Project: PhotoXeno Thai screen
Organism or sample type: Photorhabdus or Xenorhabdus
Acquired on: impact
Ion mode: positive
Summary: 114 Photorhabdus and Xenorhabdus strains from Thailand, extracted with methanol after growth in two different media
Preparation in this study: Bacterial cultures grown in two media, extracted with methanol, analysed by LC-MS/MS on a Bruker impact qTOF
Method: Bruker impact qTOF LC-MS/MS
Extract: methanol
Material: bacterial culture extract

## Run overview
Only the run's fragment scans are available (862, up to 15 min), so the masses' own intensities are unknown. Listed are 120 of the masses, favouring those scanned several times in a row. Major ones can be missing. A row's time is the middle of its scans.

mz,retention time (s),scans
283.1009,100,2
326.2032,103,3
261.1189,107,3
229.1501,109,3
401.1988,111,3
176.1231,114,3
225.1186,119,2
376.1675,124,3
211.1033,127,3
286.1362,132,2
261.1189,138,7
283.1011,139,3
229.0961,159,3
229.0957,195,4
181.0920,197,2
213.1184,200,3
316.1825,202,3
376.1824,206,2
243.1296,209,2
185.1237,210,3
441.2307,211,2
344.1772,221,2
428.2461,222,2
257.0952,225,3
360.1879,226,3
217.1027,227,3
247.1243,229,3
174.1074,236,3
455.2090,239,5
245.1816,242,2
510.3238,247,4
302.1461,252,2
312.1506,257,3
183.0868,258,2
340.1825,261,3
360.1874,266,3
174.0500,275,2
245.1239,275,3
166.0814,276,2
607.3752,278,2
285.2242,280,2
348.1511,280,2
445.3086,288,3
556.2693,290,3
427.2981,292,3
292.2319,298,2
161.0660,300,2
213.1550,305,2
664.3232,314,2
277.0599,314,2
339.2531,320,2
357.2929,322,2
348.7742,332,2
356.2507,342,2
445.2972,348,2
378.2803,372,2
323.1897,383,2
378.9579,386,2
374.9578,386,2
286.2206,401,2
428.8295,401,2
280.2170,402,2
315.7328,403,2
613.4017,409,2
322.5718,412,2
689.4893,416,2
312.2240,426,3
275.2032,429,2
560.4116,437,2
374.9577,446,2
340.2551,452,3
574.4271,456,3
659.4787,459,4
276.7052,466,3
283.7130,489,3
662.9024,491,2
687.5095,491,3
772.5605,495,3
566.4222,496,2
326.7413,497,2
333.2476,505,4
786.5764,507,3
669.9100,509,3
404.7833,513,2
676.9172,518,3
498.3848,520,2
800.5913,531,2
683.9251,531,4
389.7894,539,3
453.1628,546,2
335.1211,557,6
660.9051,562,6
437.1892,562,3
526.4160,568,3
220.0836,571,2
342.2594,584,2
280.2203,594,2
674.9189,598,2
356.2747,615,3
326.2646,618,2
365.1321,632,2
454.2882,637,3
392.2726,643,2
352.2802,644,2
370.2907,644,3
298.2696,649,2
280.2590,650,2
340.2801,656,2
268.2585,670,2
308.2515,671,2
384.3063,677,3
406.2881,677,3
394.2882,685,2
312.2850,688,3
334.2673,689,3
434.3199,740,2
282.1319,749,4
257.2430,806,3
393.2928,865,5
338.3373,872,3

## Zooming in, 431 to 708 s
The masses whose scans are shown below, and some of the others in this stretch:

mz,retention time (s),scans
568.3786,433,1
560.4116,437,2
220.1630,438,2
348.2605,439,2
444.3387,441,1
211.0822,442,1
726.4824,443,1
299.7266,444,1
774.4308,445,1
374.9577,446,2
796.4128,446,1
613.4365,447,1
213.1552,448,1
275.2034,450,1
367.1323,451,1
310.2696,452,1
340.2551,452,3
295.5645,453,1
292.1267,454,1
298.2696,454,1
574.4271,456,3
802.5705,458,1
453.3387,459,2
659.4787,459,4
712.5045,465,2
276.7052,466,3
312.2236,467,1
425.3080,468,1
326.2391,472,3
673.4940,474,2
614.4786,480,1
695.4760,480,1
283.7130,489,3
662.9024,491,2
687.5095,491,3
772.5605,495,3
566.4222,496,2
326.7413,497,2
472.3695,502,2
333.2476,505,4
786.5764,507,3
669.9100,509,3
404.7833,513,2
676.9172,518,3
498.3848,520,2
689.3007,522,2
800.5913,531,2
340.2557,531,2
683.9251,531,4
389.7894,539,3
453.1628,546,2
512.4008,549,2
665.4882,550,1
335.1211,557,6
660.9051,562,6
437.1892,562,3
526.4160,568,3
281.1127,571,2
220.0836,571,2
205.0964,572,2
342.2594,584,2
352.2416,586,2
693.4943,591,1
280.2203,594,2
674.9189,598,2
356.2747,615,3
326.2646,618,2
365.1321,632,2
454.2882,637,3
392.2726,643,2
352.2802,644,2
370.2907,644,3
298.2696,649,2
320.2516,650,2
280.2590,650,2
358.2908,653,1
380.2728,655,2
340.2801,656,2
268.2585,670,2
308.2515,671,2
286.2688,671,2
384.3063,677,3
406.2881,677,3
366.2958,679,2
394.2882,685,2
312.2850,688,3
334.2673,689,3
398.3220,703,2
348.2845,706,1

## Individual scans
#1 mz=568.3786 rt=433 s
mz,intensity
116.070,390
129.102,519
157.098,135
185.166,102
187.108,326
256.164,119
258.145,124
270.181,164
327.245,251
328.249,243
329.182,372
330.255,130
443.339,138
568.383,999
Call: C30H51N5NaO4+; most likely C30H51N5O4 as [M+Na]+. No structure assigned. Class: Carboxylic acids and derivatives. This ion alone may not settle the call.
Fragment ions:
116.070: C5H10NO2+
327.245: C17H36NaO4+
330.255: C20H32N3O+
568.383: precursor

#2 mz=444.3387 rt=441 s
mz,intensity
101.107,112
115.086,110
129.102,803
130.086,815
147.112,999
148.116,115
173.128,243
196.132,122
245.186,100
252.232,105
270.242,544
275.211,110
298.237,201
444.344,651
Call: Low-mass fragments fit 115.086 C5H11N2O+, 101.107 C5H13N2+. Tentative formulas, best first: C23H46N3O5+, score 0.19. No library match.

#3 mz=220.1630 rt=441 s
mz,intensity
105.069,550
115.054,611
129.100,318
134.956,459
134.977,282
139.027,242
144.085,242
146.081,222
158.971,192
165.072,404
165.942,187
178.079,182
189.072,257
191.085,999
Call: No formula scored well. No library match.

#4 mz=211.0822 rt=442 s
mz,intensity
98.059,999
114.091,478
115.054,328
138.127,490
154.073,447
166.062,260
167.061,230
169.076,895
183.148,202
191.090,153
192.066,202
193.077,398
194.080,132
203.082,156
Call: Precursor loses CH3NO to 166.062. No formula scored well. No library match.

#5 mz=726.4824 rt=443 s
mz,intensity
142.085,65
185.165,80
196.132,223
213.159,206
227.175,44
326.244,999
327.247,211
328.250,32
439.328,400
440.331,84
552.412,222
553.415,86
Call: C39H64N7O6+; most likely C39H63N7O6 as [M+H]+. No structure assigned.
Structure candidates for C39H63N7O6 [M+H]+, most likely first:
CNC(C(=O)NC(C(=O)N(C)C(C(=O)N(C)C(C(=O)N(C)C(C(=O)NCC(=O)c1c[nH]c2ccccc12)C(C)C)C(C)C)C(C)C)C(C)C)C(C)C (in silico) (15%)
CC(C)C(N)C(=O)N(C)C(C(=O)N(C)C(C(=O)N(C)C(C(=O)N(C)C(C(=O)NCC(=O)c1c[nH]c2ccccc12)C(C)C)C(C)C)C(C)C)C(C)C (in silico) (3%)
not listed (82%)
Fragment ions:
142.085: C7H12NO2+
185.165: C10H21N2O+
196.132: C11H18NO2+
213.159: C11H21N2O2+
227.175: C12H23N2O2+

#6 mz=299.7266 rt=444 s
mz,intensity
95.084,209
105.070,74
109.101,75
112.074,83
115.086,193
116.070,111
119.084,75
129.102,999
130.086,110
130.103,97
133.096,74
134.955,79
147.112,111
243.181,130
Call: No formula scored well. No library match.

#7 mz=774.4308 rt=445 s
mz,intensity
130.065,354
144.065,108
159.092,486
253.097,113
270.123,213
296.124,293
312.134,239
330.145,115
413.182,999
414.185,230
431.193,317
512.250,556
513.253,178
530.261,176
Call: C38H60N7O10+; most likely C38H59N7O10 as [M+H]+. No structure assigned.
Fragment ions:
130.065: C9H8N+
144.065: C6H10NO3+
159.092: C10H11N2+
530.261: C26H36N5O7+

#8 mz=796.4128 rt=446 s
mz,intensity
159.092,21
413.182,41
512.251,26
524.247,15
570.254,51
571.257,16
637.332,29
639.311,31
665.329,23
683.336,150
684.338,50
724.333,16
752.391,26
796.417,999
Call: Elutes with scan 7, and together they fit one molecule, C38H59N7O10, as [M+H]+ there and [M+Na]+ here. That would make the ion C38H59N7NaO10+.
Fragment ions:
159.092: C10H11N2+
796.417: precursor

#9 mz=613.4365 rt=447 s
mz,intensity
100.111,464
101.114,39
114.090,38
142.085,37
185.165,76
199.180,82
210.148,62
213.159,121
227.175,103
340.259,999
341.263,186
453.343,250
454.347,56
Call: C34H57N6O4+; most likely C34H56N6O4 as [M+H]+. No structure assigned.
Structure candidates for C34H56N6O4 [M+H]+, most likely first:
CC(C)C(NC(=O)C(C(C)C)N(C)C)C(=O)N(C)C(C(=O)N(C)C(C(=O)NCCc1c[nH]c2ccccc12)C(C)C)C(C)C (in silico) (15%)
not listed (85%)
Fragment ions:
100.111: C6H14N+
185.165: C10H21N2O+
199.180: C11H23N2O+
210.148: C12H20NO2+
213.159: C11H21N2O2+

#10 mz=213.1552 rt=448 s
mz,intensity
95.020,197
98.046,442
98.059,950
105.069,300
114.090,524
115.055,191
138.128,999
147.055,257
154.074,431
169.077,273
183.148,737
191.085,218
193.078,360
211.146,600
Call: Low-mass fragments fit 138.128 C9H16N+. No formula scored well. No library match.

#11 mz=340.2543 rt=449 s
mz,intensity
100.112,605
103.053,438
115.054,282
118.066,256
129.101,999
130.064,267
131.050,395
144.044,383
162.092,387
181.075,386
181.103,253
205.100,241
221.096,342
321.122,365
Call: Ion formula probably C18H34N3O3+. May be an in-source fragment.
Fragment ions:
100.112: C6H14N+
103.053: C8H7+
115.054: C9H7+
118.066: C8H8N+
130.064: C9H8N+
131.050: C9H7O+
144.044: C9H6NO+
162.092: C10H12NO+

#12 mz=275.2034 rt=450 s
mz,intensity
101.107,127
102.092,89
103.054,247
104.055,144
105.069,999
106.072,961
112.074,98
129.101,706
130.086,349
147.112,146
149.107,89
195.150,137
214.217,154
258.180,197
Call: Tentative formulas, best first: C12H27N4O3+, score 0.47. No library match.

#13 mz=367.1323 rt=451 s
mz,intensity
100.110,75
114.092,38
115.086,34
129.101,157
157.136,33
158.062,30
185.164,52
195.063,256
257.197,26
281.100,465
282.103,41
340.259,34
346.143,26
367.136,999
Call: Low-mass fragments fit 115.086 C5H11N2O+, 100.110 C6H14N+. No formula scored well. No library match.

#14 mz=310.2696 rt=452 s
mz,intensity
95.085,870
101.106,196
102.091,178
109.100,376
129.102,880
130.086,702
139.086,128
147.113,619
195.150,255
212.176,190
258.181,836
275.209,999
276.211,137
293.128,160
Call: Low-mass fragments fit 101.106 C5H13N2+. No formula scored well. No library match.

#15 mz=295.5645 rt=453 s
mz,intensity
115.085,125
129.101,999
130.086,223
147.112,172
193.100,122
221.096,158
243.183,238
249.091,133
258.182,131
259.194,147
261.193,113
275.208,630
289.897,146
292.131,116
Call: No formula scored well. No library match.

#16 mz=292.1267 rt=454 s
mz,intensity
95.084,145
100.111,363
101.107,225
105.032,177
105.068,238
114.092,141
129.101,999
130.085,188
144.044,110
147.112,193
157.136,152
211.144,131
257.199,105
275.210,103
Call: Low-mass fragments fit 101.107 C5H13N2+, 100.111 C6H14N+. Tentative formulas, best first: C14H18N3O4+, score 0.44. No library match.

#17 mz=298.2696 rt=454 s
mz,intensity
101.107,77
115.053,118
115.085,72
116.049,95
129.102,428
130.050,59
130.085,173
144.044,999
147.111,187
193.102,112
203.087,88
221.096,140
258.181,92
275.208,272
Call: No formula scored well. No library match.

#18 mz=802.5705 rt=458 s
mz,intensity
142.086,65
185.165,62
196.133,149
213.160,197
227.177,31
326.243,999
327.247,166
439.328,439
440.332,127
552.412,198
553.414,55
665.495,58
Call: Ion formula probably C43H76N7O7+.
Fragment ions:
142.086: C7H12NO2+
185.165: C10H21N2O+
196.133: C11H18NO2+
213.160: C11H21N2O2+

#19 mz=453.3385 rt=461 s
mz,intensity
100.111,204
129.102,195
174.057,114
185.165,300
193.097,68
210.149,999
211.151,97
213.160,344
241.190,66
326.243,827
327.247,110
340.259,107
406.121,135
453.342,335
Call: Ion formula probably C24H45N4O4+.
Fragment ions:
100.111: C6H14N+
185.165: C10H21N2O+
193.097: C10H13N2O2+
210.149: C12H20NO2+
213.160: C11H21N2O2+
241.190: C13H25N2O2+
453.342: precursor

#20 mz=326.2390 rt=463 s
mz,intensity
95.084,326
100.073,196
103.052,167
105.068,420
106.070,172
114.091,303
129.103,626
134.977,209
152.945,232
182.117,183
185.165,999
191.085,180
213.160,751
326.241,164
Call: No formula scored well. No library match.

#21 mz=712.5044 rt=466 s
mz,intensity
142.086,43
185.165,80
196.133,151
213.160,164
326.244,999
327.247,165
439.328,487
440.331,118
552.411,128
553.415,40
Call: [M+H]+ of C39H65N7O5; a weak lead is Rhabdopeptide J, CNC(C(=O)NC(C(=O)N(C)C(C(=O)N(C)C(C(=O)N(C)C(C(=O)NCCc1c[nH]c2ccccc12)C(C)C)C(C)C)C(C)C)C(C)C)C(C)C or something close to it. Class: Carboxylic acids and derivatives.
Structure candidates for C39H65N7O5 [M+H]+, most likely first:
Rhabdopeptide J, CNC(C(=O)NC(C(=O)N(C)C(C(=O)N(C)C(C(=O)N(C)C(C(=O)NCCc1c[nH]c2ccccc12)C(C)C)C(C)C)C(C)C)C(C)C)C(C)C (37%)
CC(C)C(N)C(=O)N(C)C(C(=O)N(C)C(C(=O)N(C)C(C(=O)N(C)C(C(=O)NCCc1c[nH]c2ccccc12)C(C)C)C(C)C)C(C)C)C(C)C (in silico) (3%)
not listed (60%)
Fragment ions:
142.086: C7H12NO2+
185.165: C10H21N2O+
196.133: C11H18NO2+
213.160: C11H21N2O2+

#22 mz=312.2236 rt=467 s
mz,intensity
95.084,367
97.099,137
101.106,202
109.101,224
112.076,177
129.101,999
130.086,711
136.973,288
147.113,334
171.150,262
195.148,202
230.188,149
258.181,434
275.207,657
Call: Low-mass fragments fit 109.101 C8H13+, 101.106 C5H13N2+, 97.099 C7H13+. No formula scored well. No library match.

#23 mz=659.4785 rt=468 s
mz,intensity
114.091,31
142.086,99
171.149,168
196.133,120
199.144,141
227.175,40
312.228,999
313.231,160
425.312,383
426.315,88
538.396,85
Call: C36H63N6O5+; most likely C36H62N6O5 as [M+H]+. No structure assigned.
Structure candidates for C36H62N6O5 [M+H]+, most likely first:
CC(C)C(N)C(=O)NC(C(=O)N(C)C(C(=O)N(C)C(C(=O)N(C)C(C(=O)NCCc1ccccc1)C(C)C)C(C)C)C(C)C)C(C)C (in silico) (8%)
Rhabdopeptide L, CNC(C(=O)NC(C(=O)NC(C(=O)N(C)C(C(=O)N(C)C(C(=O)NCCc1ccccc1)C(C)C)C(C)C)C(C)C)C(C)C)C(C)C (5%)
not listed (87%)
Fragment ions:
142.086: C7H12NO2+
171.149: C9H19N2O+
196.133: C11H18NO2+
199.144: C10H19N2O2+

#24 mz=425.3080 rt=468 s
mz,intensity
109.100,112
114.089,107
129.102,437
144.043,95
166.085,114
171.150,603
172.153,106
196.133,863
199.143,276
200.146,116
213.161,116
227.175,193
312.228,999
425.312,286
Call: No formula scored well. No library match.

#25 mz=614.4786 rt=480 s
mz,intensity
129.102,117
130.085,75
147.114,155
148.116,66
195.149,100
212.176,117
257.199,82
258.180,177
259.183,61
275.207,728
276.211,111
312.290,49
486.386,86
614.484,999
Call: C32H64N5O6+; most likely C32H63N5O6 as [M+H]+. No structure assigned.
Fragment ions:
130.085: C6H12NO2+
147.114: C6H15N2O2+
195.149: C11H19N2O+
258.180: C12H24N3O3+
312.290: C19H38NO2+
614.484: precursor

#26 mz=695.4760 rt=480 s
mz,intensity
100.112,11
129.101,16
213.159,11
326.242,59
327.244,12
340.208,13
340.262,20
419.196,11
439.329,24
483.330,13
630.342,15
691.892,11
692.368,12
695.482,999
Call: C37H64N6NaO5+; most likely C37H64N6O5 as [M+Na]+. No structure assigned. This ion alone may not settle the call.
Fragment ions:
100.112: C6H14N+
419.196: C17H28N6NaO5+
695.482: precursor

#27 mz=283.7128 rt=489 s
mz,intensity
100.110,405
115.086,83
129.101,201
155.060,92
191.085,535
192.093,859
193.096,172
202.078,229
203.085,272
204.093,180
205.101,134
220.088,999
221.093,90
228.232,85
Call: No formula scored well. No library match.

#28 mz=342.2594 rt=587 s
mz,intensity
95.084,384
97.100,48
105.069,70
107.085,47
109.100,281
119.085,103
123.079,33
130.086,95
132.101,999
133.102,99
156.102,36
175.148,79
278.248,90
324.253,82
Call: Ion formula probably C19H36NO4+.
Fragment ions:
95.084: C7H11+
97.100: C7H13+
105.069: C8H9+
107.085: C8H11+
109.100: C8H13+
119.085: C9H11+
130.086: C6H12NO2+
132.101: C6H14NO2+
175.148: C13H19+
278.248: C18H32NO+ (CH2O2 + H2O lost)
324.253: C19H34NO3+ (H2O lost)

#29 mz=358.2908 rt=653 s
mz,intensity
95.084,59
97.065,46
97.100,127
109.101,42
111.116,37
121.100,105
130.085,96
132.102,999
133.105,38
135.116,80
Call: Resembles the [M+H]+ spectrum of 3-hydroxytetradecanoyl glycine (CCCCCCCCCCCC(O)CC(=O)NCC(=O)O, m/z 302.2326); the precursor differs by +C4H8. 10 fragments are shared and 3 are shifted. Ion C20H40NO4+, neutral C20H39NO4. The formula is firmer than the structure.
Fragment ions:
95.084: C7H11+
97.065: C6H9O+
97.100: C7H13+
109.101: C8H13+
111.116: C8H15+
121.100: C9H13+
130.085: C6H12NO2+
132.102: C6H14NO2+
135.116: C10H15+

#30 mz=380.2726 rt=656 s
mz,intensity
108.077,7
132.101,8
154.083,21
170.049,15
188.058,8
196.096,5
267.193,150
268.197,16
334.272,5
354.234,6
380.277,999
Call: Comes out with scan 29, and the two masses fit one molecule, C20H39NO4, as [M+H]+ there and [M+Na]+ here. [M+Na]+ of C20H39NO4; a weak lead is 3-hydroxytetradecanoyl leucine, CCCCCCCCCCCC(O)CC(=O)NC(CC(C)C)C(=O)O or something close to it.
Structure candidates for C20H39NO4 [M+Na]+, most likely first:
3-hydroxytetradecanoyl leucine, CCCCCCCCCCCC(O)CC(=O)NC(CC(C)C)C(=O)O (33%)
not listed (67%)
Fragment ions:
108.077: C5H11NNa+
132.101: C6H14NO2+
154.083: C6H13NNaO2+
380.277: precursor

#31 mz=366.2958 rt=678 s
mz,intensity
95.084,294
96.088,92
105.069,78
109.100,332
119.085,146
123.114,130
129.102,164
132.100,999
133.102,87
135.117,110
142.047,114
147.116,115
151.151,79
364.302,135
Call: Composition C22H40NO3+; not identified further.
Fragment ions:
95.084: C7H11+
105.069: C8H9+
109.100: C8H13+
119.085: C9H11+
132.100: C6H14NO2+
135.117: C10H15+
147.116: C11H15+

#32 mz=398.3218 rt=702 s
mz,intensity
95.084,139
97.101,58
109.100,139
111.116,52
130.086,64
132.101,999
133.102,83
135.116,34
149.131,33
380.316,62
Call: Composition C23H44NO4+; not identified further. Class: Carboxylic acids and derivatives.
Fragment ions:
95.084: C7H11+
97.101: C7H13+
109.100: C8H13+
111.116: C8H15+
130.086: C6H12NO2+
132.101: C6H14NO2+
380.316: C23H42NO3+ (H2O lost)

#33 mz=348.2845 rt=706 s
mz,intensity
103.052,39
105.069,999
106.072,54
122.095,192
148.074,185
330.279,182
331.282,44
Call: Composition C22H38NO2+; not identified further.
Fragment ions:
105.069: C8H9+
122.095: C8H12N+
148.074: C9H10NO+
330.279: C22H36NO+ (H2O lost)

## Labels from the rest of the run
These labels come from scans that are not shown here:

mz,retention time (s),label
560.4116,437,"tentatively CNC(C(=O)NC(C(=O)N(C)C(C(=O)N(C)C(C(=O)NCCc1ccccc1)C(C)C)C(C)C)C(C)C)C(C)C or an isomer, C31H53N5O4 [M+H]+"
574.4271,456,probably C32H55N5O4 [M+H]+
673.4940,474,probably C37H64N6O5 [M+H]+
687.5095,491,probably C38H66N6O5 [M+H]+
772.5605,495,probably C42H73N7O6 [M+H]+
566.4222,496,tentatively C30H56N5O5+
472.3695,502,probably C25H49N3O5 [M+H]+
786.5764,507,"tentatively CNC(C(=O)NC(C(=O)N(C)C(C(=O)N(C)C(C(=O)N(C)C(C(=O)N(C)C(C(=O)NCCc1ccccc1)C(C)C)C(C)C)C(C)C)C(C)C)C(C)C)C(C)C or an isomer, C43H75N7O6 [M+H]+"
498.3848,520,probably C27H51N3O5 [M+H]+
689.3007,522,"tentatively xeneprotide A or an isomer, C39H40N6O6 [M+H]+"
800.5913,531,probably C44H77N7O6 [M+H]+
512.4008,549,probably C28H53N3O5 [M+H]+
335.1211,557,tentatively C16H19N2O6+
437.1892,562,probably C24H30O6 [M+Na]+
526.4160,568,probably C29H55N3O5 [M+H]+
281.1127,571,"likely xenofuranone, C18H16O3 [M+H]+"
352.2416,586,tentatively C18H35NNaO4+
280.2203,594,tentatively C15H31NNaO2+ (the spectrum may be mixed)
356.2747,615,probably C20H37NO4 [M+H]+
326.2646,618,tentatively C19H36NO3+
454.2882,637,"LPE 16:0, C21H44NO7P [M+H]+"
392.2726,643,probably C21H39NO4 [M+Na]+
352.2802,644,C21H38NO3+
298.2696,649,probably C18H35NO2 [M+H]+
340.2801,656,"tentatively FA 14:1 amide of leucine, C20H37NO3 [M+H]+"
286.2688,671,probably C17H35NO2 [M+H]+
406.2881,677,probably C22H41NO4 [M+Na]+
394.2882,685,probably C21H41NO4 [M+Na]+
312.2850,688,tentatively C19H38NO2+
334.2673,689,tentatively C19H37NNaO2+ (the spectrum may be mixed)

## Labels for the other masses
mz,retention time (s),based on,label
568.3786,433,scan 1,probably C30H51N5O4 [M+Na]+
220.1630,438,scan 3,no label
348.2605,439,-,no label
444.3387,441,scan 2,no label
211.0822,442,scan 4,no label
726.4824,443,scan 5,probably C39H63N7O6 [M+H]+
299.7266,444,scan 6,no label
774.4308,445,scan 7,probably C38H59N7O10 [M+H]+
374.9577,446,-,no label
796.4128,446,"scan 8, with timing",probably [M+Na]+ of the molecule that gives 774.4308 (C38H59N7O10)
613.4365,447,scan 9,probably C34H56N6O4 [M+H]+
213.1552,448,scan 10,no label
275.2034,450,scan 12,no label
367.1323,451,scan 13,no label
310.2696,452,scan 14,no label
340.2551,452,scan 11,tentatively C18H34N3O3+
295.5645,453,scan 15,no label
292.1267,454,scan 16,no label
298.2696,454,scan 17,no label
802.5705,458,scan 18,tentatively C43H76N7O7+
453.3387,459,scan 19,tentatively C24H45N4O4+
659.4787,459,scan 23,probably C36H62N6O5 [M+H]+
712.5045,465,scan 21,"tentatively Rhabdopeptide J or an isomer, C39H65N7O5 [M+H]+"
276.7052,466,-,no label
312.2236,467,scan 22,no label
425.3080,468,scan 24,no label
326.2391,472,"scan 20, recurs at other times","no label (perhaps background, or a peak's tail)"
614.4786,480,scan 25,probably C32H63N5O6 [M+H]+
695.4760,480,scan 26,probably C37H64N6O5 [M+Na]+
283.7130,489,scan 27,no label
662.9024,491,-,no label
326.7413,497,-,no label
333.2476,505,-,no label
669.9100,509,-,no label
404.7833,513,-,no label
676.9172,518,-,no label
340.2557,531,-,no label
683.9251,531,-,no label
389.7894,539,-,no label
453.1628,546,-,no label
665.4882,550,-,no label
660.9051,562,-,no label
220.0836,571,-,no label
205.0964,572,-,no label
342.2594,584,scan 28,tentatively C19H36NO4+
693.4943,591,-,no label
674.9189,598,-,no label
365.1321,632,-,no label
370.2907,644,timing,probably [M+H]+ of the molecule that gives 392.2726 (C21H39NO4)
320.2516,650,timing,probably [M+Na]+ of the molecule that gives 298.2696 (C18H35NO2)
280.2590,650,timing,probably [M+H-H2O]+ of the molecule that gives 298.2696 (C18H35NO2)
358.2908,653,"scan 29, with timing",probably [M+H]+ of the molecule that gives 380.2728 (tentatively 3-hydroxytetradecanoyl leucine or an isomer)
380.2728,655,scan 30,"tentatively 3-hydroxytetradecanoyl leucine or an isomer, C20H39NO4 [M+Na]+"
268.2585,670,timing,probably [M+H-H2O]+ of the molecule that gives 286.2688 (C17H35NO2)
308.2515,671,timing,probably [M+Na]+ of the molecule that gives 286.2688 (C17H35NO2)
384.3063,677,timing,probably [M+H]+ of the molecule that gives 406.2881 (C22H41NO4)
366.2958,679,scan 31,C22H40NO3+
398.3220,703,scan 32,C23H44NO4+
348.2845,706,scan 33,C22H38NO2+

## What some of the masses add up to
- At 445 s, 2 masses probably come from one molecule, C38H59N7O10: 774.4308 [M+H]+ and 796.4128 [M+Na]+.
- At 643 s, 2 masses probably come from one molecule, C21H39NO4: 392.2726 [M+Na]+ and 370.2907 [M+H]+.
- At 649 s, 3 masses probably come from one molecule, C18H35NO2: 298.2696 [M+H]+, 320.2516 [M+Na]+ and 280.2590 [M+H-H2O]+.
- At 655 s, 2 masses probably come from one molecule, tentatively 3-hydroxytetradecanoyl leucine or an isomer (C20H39NO4): 380.2728 [M+Na]+ and 358.2908 [M+H]+.
- At 671 s, 3 masses probably come from one molecule, C17H35NO2: 286.2688 [M+H]+, 308.2515 [M+Na]+ and 268.2585 [M+H-H2O]+.
- At 677 s, 2 masses probably come from one molecule, C22H41NO4: 406.2881 [M+Na]+ and 384.3063 [M+H]+.